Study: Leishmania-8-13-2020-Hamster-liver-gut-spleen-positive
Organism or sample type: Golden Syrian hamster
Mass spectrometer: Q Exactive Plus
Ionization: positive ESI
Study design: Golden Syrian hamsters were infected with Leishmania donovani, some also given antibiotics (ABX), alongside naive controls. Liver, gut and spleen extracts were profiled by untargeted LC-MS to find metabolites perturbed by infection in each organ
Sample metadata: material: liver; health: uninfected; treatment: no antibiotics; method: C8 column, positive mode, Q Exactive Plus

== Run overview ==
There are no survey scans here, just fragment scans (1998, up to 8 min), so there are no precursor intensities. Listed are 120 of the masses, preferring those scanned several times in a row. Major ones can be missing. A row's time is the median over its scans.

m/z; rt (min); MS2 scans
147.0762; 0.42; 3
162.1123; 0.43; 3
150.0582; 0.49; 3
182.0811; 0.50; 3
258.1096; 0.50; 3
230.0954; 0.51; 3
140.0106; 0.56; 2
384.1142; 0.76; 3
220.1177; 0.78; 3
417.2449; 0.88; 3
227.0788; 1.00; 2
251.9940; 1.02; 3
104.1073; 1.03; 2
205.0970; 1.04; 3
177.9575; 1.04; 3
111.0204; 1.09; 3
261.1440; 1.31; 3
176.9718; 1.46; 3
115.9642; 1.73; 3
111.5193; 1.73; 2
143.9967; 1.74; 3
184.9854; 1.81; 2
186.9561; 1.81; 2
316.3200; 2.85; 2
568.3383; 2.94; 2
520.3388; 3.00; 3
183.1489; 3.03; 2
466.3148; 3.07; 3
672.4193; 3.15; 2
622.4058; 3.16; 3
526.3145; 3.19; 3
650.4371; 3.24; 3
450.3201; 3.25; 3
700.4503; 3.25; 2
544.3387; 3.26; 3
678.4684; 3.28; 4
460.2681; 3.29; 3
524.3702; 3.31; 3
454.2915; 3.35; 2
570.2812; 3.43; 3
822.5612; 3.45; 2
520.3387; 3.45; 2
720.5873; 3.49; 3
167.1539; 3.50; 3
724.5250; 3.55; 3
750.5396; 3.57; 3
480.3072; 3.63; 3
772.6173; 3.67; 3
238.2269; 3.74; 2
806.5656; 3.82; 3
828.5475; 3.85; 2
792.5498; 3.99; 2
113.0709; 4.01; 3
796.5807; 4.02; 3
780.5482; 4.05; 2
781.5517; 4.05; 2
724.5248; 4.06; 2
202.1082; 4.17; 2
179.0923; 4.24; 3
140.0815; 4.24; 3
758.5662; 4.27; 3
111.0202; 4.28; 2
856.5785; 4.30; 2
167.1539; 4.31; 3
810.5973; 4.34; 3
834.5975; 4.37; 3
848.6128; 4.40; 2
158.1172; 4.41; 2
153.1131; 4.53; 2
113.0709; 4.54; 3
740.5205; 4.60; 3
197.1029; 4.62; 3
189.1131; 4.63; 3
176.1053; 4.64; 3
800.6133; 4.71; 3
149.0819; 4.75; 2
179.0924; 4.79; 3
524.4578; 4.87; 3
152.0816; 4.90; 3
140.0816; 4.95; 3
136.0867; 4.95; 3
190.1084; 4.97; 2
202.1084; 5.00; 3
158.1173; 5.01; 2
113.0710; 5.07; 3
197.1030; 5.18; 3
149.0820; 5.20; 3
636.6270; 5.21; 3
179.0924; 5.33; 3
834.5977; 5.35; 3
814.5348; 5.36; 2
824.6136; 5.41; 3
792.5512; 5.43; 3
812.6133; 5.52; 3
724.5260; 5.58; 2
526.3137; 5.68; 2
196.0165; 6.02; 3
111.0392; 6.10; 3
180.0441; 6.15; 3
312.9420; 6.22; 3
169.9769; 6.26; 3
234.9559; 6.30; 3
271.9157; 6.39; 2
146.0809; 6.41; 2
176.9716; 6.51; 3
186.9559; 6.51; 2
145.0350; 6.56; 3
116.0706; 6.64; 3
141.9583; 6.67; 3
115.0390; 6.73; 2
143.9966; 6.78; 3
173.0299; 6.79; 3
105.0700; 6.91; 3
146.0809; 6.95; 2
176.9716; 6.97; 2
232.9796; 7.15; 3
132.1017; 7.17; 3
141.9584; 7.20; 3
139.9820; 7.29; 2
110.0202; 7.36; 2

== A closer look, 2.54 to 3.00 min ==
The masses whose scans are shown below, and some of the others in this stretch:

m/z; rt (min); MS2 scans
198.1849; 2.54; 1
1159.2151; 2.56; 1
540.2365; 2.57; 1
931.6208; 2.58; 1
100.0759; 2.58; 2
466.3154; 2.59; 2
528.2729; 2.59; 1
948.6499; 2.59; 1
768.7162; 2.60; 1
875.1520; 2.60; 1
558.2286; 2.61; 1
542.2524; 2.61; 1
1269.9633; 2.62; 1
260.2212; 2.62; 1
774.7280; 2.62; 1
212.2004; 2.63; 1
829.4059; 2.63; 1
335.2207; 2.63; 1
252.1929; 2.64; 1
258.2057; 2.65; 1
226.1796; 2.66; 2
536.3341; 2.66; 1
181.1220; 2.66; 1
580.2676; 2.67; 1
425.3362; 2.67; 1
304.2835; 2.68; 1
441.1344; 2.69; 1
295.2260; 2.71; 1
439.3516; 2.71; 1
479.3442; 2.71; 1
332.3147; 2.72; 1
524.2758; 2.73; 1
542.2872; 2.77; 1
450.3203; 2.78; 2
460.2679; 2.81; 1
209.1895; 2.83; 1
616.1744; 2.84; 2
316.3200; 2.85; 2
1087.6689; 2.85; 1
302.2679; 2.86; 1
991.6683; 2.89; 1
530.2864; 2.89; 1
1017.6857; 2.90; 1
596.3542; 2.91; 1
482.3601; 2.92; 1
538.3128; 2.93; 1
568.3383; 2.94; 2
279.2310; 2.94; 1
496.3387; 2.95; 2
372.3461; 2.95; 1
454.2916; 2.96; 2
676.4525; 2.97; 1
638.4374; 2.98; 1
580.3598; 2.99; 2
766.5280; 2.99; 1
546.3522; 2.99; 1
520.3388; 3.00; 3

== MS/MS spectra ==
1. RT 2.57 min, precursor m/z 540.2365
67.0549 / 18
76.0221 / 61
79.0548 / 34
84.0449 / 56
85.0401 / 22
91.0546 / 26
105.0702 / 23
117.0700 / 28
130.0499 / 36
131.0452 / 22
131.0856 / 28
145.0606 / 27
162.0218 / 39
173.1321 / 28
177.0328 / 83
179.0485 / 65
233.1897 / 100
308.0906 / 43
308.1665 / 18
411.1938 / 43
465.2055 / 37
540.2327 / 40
Ion C25H38N3O8S+, likely [M+H]+ of C25H37N3O8S; structure open. Confidence 0.83. Class: Carboxylic acids and derivatives.
Fragment ions: 67.0549: C5H7+; 76.0221: C2H6NS+; 79.0548: C6H7+; 84.0449: C4H6NO+; 85.0401: C3H5N2O+; 91.0546: C7H7+; 105.0702: C8H9+; 117.0700: C9H9+; 130.0499: C5H8NO3+; 131.0452: C4H7N2O3+; 131.0856: C10H11+; 145.0606: C5H9N2O3+; 162.0218: C5H8NO3S+; 173.1321: C13H17+; 177.0328: C5H9N2O3S+; 179.0485: C5H11N2O3S+; 308.0906: C10H18N3O6S+; 308.1665: C20H22NO2+; 411.1938: C23H27N2O5+; 465.2055: C23H33N2O6S+ loss of C2H5NO2; 540.2327: precursor
Chance of each structure for C25H37N3O8S [M+H]+: 0.16 NC(CCC(=O)NC(CSC(C#CC#CCCCCCCCCO)CC=O)C(=O)NCC(=O)O)C(=O)O (in silico); 0.84 something else

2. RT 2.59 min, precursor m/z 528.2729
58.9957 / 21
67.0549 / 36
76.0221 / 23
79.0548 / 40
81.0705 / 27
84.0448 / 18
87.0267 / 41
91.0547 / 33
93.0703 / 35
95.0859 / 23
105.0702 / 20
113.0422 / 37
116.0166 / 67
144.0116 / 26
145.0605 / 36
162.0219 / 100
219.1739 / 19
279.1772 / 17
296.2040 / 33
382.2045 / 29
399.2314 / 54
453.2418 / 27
Best ion formula, uncertain: C25H42N3O7S+. Confidence 0.65.
Fragment ions: 58.9957: C2H3S+; 67.0549: C5H7+; 76.0221: C2H6NS+; 79.0548: C6H7+; 81.0705: C6H9+; 84.0448: C4H6NO+; 87.0267: C4H7S+; 91.0547: C7H7+; 93.0703: C7H9+; 95.0859: C7H11+; 105.0702: C8H9+; 113.0422: C6H9S+; 116.0166: C4H6NOS+; 144.0116: C5H6NO2S+; 145.0605: C5H9N2O3+; 162.0219: C5H8NO3S+; 296.2040: C17H30NOS+; 382.2045: C20H32NO4S+; 399.2314: C20H35N2O4S+; 453.2418: C23H37N2O5S+ loss of C2H5NO2

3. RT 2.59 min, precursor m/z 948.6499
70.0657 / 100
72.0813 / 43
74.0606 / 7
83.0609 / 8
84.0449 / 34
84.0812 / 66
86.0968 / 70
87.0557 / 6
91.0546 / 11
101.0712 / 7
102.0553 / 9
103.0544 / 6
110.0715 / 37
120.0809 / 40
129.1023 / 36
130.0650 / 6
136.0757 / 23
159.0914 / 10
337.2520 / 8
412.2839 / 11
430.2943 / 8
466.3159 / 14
Tentatively glycocholic acid, CC(CCC(=O)NCC(=O)O)C1CCC2C3C(O)CC4CC(O)CCC4(C)C3CC(O)C12C (C26H43NO6, [2M+NH4]+). Another ion of the same compound would help confirm this. Confidence 0.62.
Fragment ions: 70.0657: C4H8N+; 72.0813: C4H10N+; 74.0606: C3H8NO+; 83.0609: C4H7N2+; 84.0449: C4H6NO+; 84.0812: C5H10N+; 86.0968: C5H12N+; 87.0557: C3H7N2O+; 91.0546: C7H7+; 101.0712: C4H9N2O+; 102.0553: C4H8NO2+; 103.0544: C8H7+; 110.0715: C5H8N3+; 120.0809: C8H10N+; 129.1023: C6H13N2O+; 130.0650: C9H8N+; 136.0757: C8H10NO+; 159.0914: C10H11N2+; 412.2839: C26H38NO3+

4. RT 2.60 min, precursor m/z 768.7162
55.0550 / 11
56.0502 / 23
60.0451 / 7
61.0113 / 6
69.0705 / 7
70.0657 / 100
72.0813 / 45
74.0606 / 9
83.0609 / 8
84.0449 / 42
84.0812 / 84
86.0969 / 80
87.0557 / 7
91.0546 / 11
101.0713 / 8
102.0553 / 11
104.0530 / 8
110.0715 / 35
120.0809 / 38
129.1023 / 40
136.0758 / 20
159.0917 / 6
By mass alone: 159.0917 C10H11N2+, 120.0809 C8H10N+, 110.0715 C5H8N3+, 102.0553 C4H8NO2+, 101.0713 C4H9N2O+, 91.0546 C7H7+, 87.0557 C3H7N2O+, 86.0969 C5H12N+, 84.0812 C5H10N+, 84.0449 C4H6NO+, 83.0609 C4H7N2+, 74.0606 C3H8NO+, 72.0813 C4H10N+, 70.0657 C4H8N+, 69.0705 C5H9+, 60.0451 C2H6NO+, 56.0502 C3H6N+, 55.0550 C4H7+. Often a marker: 120.0809 (phenylalanine immonium), 110.0715 (histidine immonium), 86.0969 (leucine or isoleucine immonium); isomers are possible.

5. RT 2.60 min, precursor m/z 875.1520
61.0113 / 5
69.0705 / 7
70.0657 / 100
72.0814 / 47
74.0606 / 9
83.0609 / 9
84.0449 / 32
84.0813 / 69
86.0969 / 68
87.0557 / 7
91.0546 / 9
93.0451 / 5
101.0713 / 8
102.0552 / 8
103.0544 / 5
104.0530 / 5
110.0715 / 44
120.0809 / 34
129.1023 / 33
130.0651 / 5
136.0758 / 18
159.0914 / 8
By mass alone: 159.0914 C10H11N2+, 130.0651 C9H8N+, 120.0809 C8H10N+, 110.0715 C5H8N3+, 103.0544 C8H7+, 102.0552 C4H8NO2+, 101.0713 C4H9N2O+, 93.0451 C5H5N2+, 91.0546 C7H7+, 87.0557 C3H7N2O+, 86.0969 C5H12N+, 84.0813 C5H10N+, 84.0449 C4H6NO+, 83.0609 C4H7N2+, 74.0606 C3H8NO+, 72.0814 C4H10N+, 70.0657 C4H8N+, 69.0705 C5H9+. Often a marker: 120.0809 (phenylalanine immonium), 110.0715 (histidine immonium), 86.0969 (leucine or isoleucine immonium); isomers are possible.

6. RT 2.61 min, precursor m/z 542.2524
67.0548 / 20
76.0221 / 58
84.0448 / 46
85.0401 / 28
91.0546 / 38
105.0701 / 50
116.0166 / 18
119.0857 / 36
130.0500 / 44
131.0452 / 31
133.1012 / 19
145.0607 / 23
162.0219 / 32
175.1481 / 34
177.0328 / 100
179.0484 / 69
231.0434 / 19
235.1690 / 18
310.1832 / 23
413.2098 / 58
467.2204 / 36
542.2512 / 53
By mass alone: 145.0607 C5H9N2O3+, 133.1012 C10H13+, 130.0500 C5H8NO3+, 119.0857 C9H11+, 105.0701 C8H9+, 91.0546 C7H7+, 85.0401 C3H5N2O+, 84.0448 C4H6NO+, 67.0548 C5H7+. Often a marker: 91.0546 (benzyl or tropylium), 84.0448 (glutamate or glutamine fragment); isomers are possible.

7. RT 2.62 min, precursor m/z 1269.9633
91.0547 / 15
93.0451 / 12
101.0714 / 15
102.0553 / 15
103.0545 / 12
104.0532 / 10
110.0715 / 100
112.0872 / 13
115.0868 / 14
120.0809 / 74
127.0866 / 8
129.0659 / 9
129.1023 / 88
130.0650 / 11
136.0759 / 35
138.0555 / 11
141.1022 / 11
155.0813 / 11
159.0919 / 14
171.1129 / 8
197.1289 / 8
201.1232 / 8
By mass alone: 159.0919 C10H11N2+, 138.0555 C7H8NO2+, 130.0650 C9H8N+, 129.0659 C5H9N2O2+, 120.0809 C8H10N+, 115.0868 C5H11N2O+, 112.0872 C5H10N3+, 110.0715 C5H8N3+, 103.0545 C8H7+, 102.0553 C4H8NO2+, 101.0714 C4H9N2O+, 93.0451 C5H5N2+, 91.0547 C7H7+. Often a marker: 120.0809 (phenylalanine immonium), 110.0715 (histidine immonium), 91.0547 (benzyl or tropylium); isomers are possible.

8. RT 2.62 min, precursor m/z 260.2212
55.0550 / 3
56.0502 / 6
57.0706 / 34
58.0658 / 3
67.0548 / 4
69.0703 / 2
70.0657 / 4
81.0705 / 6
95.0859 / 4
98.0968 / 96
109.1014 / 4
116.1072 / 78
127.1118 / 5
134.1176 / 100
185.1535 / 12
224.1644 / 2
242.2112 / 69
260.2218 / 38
Tentatively N,N-bis(2-hydroxypropyl)octanamide, CCCCCCCC(=O)N(CC(C)O)CC(C)O (C14H29NO3, [M+H]+). Confidence 0.66. Class: Fatty Acyls.
Fragment ions: 56.0502: C3H6N+; 57.0706: C4H9+; 70.0657: C4H8N+; 81.0705: C6H9+; 98.0968: C6H12N+; 116.1072: C6H14NO+; 127.1118: C8H15O+; 134.1176: C6H16NO2+; 185.1535: C11H21O2+ loss of C3H9NO; 242.2112: C14H28NO2+ loss of H2O; 260.2218: precursor
Chance of each structure for C14H29NO3 [M+H]+: 0.66 N,N-bis(2-hydroxypropyl)octanamide, CCCCCCCC(=O)N(CC(C)O)CC(C)O; 0.34 something else

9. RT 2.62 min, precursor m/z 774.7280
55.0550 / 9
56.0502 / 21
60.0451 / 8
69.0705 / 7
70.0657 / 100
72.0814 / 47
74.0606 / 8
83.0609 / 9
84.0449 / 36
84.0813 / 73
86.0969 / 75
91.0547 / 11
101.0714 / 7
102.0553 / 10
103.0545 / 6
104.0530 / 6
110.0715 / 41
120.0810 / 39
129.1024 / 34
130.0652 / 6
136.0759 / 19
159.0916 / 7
By mass alone: 159.0916 C10H11N2+, 130.0652 C9H8N+, 120.0810 C8H10N+, 110.0715 C5H8N3+, 103.0545 C8H7+, 102.0553 C4H8NO2+, 101.0714 C4H9N2O+, 91.0547 C7H7+, 86.0969 C5H12N+, 84.0813 C5H10N+, 84.0449 C4H6NO+, 83.0609 C4H7N2+, 74.0606 C3H8NO+, 72.0814 C4H10N+, 70.0657 C4H8N+, 69.0705 C5H9+, 60.0451 C2H6NO+, 56.0502 C3H6N+, 55.0550 C4H7+. Often a marker: 120.0810 (phenylalanine immonium), 110.0715 (histidine immonium), 86.0969 (leucine or isoleucine immonium); isomers are possible.

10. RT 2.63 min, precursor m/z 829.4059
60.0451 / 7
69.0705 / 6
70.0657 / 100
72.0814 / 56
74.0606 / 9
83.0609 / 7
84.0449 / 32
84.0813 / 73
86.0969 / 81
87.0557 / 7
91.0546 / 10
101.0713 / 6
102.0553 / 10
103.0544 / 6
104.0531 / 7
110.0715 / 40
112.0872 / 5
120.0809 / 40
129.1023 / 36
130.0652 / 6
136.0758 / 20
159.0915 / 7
By mass alone: 159.0915 C10H11N2+, 130.0652 C9H8N+, 120.0809 C8H10N+, 112.0872 C5H10N3+, 110.0715 C5H8N3+, 103.0544 C8H7+, 102.0553 C4H8NO2+, 101.0713 C4H9N2O+, 91.0546 C7H7+, 87.0557 C3H7N2O+, 86.0969 C5H12N+, 84.0813 C5H10N+, 84.0449 C4H6NO+, 83.0609 C4H7N2+, 74.0606 C3H8NO+, 72.0814 C4H10N+, 70.0657 C4H8N+, 69.0705 C5H9+, 60.0451 C2H6NO+. Often a marker: 120.0809 (phenylalanine immonium), 110.0715 (histidine immonium), 86.0969 (leucine or isoleucine immonium); isomers are possible.

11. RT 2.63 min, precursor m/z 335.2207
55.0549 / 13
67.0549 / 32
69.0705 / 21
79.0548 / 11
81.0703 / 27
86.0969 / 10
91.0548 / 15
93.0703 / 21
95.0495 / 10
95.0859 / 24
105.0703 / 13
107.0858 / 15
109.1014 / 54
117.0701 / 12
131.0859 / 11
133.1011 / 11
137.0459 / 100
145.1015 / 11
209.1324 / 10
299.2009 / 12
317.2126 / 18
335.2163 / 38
Mass differences fit H2O to 317.2126, 2 H2O to 299.2009. By mass alone: 145.1015 C11H13+, 133.1011 C10H13+, 131.0859 C10H11+, 117.0701 C9H9+, 109.1014 C8H13+, 107.0858 C8H11+, 105.0703 C8H9+, 95.0859 C7H11+, 95.0495 C6H7O+, 93.0703 C7H9+, 91.0548 C7H7+, 86.0969 C5H12N+, 81.0703 C6H9+, 79.0548 C6H7+, 69.0705 C5H9+, 67.0549 C5H7+, 55.0549 C4H7+.

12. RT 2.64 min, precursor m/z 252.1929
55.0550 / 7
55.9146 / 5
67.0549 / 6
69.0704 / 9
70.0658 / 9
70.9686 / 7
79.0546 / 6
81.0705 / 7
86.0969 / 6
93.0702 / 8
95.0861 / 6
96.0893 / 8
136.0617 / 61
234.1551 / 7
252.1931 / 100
Composition C13H27NNaO2+; not identified further. Another ion of the same compound would help confirm this.

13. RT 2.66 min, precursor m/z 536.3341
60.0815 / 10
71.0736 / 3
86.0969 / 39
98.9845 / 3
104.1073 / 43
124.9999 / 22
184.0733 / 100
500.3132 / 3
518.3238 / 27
Tentatively the lipid LPC 18:2;O (C26H50NO8P, [M+H]+). Confidence 0.95.
Fragment ions: 60.0815: C3H10N+; 86.0969: C5H12N+; 104.1073: C5H14NO+; 124.9999: C2H6O4P+; 184.0733: C5H15NO4P+; 518.3238: C26H49NO7P+ loss of H2O

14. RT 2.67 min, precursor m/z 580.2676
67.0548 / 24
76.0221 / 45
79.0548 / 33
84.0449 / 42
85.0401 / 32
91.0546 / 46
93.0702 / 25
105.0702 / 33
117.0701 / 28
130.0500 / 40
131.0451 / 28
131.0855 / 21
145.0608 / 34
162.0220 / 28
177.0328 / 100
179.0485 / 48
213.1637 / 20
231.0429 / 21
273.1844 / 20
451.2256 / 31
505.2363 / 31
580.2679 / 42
Tentative formulas, best first: C28H42N3O8S+, score 0.15. Mass differences fit C5H7NO3 to 451.2256. By mass alone: 145.0608 C5H9N2O3+, 131.0855 C10H11+, 130.0500 C5H8NO3+, 117.0701 C9H9+, 105.0702 C8H9+, 93.0702 C7H9+, 91.0546 C7H7+, 85.0401 C3H5N2O+, 84.0449 C4H6NO+, 79.0548 C6H7+, 67.0548 C5H7+. Often a marker: 91.0546 (benzyl or tropylium), 84.0449 (glutamate or glutamine fragment); isomers are possible.

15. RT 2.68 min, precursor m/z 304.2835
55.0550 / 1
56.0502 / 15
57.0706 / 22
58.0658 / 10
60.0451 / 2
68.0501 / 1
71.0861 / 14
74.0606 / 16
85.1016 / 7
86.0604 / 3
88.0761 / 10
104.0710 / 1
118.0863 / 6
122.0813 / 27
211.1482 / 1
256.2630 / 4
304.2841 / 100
Ion C17H38NO3+, likely [M+H]+ of C17H37NO3; structure open. Confidence 0.83. Class: Organonitrogen compounds.
Fragment ions: 56.0502: C3H6N+; 57.0706: C4H9+; 58.0658: C3H8N+; 60.0451: C2H6NO+; 68.0501: C4H6N+; 71.0861: C5H11+; 74.0606: C3H8NO+; 85.1016: C6H13+; 86.0604: C4H8NO+; 88.0761: C4H10NO+; 118.0863: C5H12NO2+; 122.0813: C4H12NO3+; 256.2630: C16H34NO+ loss of CH4O2; 304.2841: precursor
Chance of each structure for C17H37NO3 [M+H]+: 0.49 N,N-bis(2-hydroxyethyl)tridecan-1-amine oxide, CCCCCCCCCCCCC[N+]([O-])(CCO)CCO; 0.51 something else

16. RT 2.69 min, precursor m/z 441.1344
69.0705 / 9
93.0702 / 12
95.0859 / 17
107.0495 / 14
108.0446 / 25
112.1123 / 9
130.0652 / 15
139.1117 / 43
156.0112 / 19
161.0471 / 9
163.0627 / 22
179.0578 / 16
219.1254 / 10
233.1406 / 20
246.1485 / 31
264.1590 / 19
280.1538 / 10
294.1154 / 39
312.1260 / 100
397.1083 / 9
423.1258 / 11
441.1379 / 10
Mass differences fit H2O to 423.1258. By mass alone: 130.0652 C9H8N+, 112.1123 C7H14N+, 108.0446 C6H6NO+, 107.0495 C7H7O+, 95.0859 C7H11+, 93.0702 C7H9+, 69.0705 C5H9+. Often a marker: 130.0652 (indole methylene); isomers are possible.

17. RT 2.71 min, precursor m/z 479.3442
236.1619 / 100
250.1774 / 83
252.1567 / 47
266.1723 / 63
Tentative formulas, best first: C25H48N2NaO5+, score 0.14.

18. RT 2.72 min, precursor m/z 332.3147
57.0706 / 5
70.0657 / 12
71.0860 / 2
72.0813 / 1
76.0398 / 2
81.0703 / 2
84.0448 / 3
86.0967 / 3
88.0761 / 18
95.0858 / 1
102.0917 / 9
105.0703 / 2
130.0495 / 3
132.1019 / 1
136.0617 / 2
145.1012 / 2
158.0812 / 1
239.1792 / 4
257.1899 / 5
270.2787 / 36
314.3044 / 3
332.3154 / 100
Ion C19H42NO3+, likely [M+H]+ of C19H41NO3; structure open. Confidence 0.87. Class: Organonitrogen compounds.
Fragment ions: 57.0706: C4H9+; 70.0657: C4H8N+; 71.0860: C5H11+; 76.0398: C2H6NO2+; 81.0703: C6H9+; 84.0448: C4H6NO+; 86.0967: C5H12N+; 88.0761: C4H10NO+; 102.0917: C5H12NO+; 105.0703: C8H9+; 270.2787: C17H36NO+ loss of C2H6O2; 332.3154: precursor
Chance of each structure for C19H41NO3 [M+H]+: 0.20 CCCCCCCCCCCCCN(CCO)CCOCCO (in silico); 0.80 something else

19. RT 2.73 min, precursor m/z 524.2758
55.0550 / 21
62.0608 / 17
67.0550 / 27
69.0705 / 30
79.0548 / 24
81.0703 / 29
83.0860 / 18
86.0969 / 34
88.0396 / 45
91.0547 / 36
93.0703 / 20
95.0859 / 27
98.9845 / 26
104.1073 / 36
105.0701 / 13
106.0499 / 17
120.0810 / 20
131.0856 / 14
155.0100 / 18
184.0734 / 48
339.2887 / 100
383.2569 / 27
Tentative formulas, best first: C27H43NO7P+, score 0.76. If right, neutral C27H42NO7P, [M+H]+. Under C27H43NO7P+: peaks explained: 339.2887 C21H39O3+, 184.0734 C5H15NO4P+, 155.0100 C3H8O5P+, 131.0856 C10H11+, 120.0810 C8H10N+, 106.0499 C3H8NO3+, 105.0701 C8H9+, 104.1073 C5H14NO+, 98.9845 H4O4P+, 95.0859 C7H11+, 93.0703 C7H9+, 91.0547 C7H7+, 88.0396 C3H6NO2+, 86.0969 C5H12N+, 83.0860 C6H11+, 81.0703 C6H9+, 79.0548 C6H7+, 69.0705 C5H9+, 67.0550 C5H7+, 62.0608 C2H8NO+, 55.0550 C4H7+.

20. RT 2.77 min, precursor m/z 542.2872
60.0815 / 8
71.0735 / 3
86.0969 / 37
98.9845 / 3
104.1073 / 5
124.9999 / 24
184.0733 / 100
Tentative formulas, best first: C27H45NO8P+, score 0.41. By mass alone: 104.1073 C5H14NO+, 86.0969 C5H12N+, 60.0815 C3H10N+.

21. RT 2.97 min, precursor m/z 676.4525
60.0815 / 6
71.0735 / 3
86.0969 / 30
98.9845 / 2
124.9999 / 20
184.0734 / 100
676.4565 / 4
Best ion formula, uncertain: C35H67NO9P+.
Fragment ions: 60.0815: C3H10N+; 86.0969: C5H12N+; 124.9999: C2H6O4P+; 184.0734: C5H15NO4P+; 676.4565: precursor

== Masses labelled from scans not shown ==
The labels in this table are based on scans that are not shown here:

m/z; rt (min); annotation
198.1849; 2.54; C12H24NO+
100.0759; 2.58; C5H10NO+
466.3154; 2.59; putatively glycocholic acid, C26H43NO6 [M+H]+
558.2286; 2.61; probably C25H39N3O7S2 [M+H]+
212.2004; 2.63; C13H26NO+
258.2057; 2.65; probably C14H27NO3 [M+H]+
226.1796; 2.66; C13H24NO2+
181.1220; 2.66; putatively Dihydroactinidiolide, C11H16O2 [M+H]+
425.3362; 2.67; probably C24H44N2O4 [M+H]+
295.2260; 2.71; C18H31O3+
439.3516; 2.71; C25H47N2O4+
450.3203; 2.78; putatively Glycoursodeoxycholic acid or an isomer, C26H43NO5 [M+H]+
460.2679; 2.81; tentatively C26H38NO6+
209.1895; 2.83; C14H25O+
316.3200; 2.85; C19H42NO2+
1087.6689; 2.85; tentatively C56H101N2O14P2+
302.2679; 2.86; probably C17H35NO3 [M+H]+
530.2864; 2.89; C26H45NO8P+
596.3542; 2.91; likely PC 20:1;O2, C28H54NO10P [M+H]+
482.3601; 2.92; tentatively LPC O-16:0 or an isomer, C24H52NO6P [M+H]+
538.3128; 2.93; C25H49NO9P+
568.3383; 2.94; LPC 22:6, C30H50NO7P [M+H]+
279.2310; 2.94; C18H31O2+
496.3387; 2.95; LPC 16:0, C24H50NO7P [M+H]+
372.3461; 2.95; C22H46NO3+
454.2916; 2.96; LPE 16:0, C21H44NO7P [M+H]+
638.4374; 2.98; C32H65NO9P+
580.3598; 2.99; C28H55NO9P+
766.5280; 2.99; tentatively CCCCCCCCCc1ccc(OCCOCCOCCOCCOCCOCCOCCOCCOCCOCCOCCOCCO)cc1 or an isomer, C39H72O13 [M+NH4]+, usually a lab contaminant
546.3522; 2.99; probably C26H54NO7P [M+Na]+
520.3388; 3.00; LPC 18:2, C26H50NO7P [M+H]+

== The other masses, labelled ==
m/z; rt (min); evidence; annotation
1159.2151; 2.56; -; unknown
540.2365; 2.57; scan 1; probably C25H37N3O8S [M+H]+
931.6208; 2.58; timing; probably [2M+H]+ of the molecule that gives 466.3154 (putatively glycocholic acid)
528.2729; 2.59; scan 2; tentatively C25H42N3O7S+
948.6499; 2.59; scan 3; tentatively glycocholic acid, C26H43NO6 [2M+NH4]+
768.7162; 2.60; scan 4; unknown
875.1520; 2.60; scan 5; unknown
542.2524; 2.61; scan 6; unknown
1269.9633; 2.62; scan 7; unknown
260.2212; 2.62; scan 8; tentatively N,N-bis(2-hydroxypropyl)octanamide, C14H29NO3 [M+H]+, usually a lab contaminant
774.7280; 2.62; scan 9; unknown
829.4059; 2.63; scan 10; unknown
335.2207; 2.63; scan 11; unknown
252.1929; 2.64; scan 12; probably C13H27NNaO2+
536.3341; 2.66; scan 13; tentatively LPC 18:2;O, C26H50NO8P [M+H]+
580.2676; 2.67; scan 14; unknown
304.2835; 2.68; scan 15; probably C17H37NO3 [M+H]+
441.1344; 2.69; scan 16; unknown
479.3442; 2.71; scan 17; unknown
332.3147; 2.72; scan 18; probably C19H41NO3 [M+H]+
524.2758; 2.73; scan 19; unknown
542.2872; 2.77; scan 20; unknown
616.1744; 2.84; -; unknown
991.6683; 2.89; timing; probably [2M+H]+ of the molecule that gives 496.3387 (LPC 16:0)
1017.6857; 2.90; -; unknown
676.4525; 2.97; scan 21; tentatively C35H67NO9P+

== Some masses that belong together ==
- At 2.59 min, 2 masses probably come from one molecule, putatively glycocholic acid (C26H43NO6): 466.3154 [M+H]+ and 931.6208 [2M+H]+.
- At 2.95 min, 2 masses probably come from one molecule, LPC 16:0 (C24H50NO7P): 496.3387 [M+H]+ and 991.6683 [2M+H]+.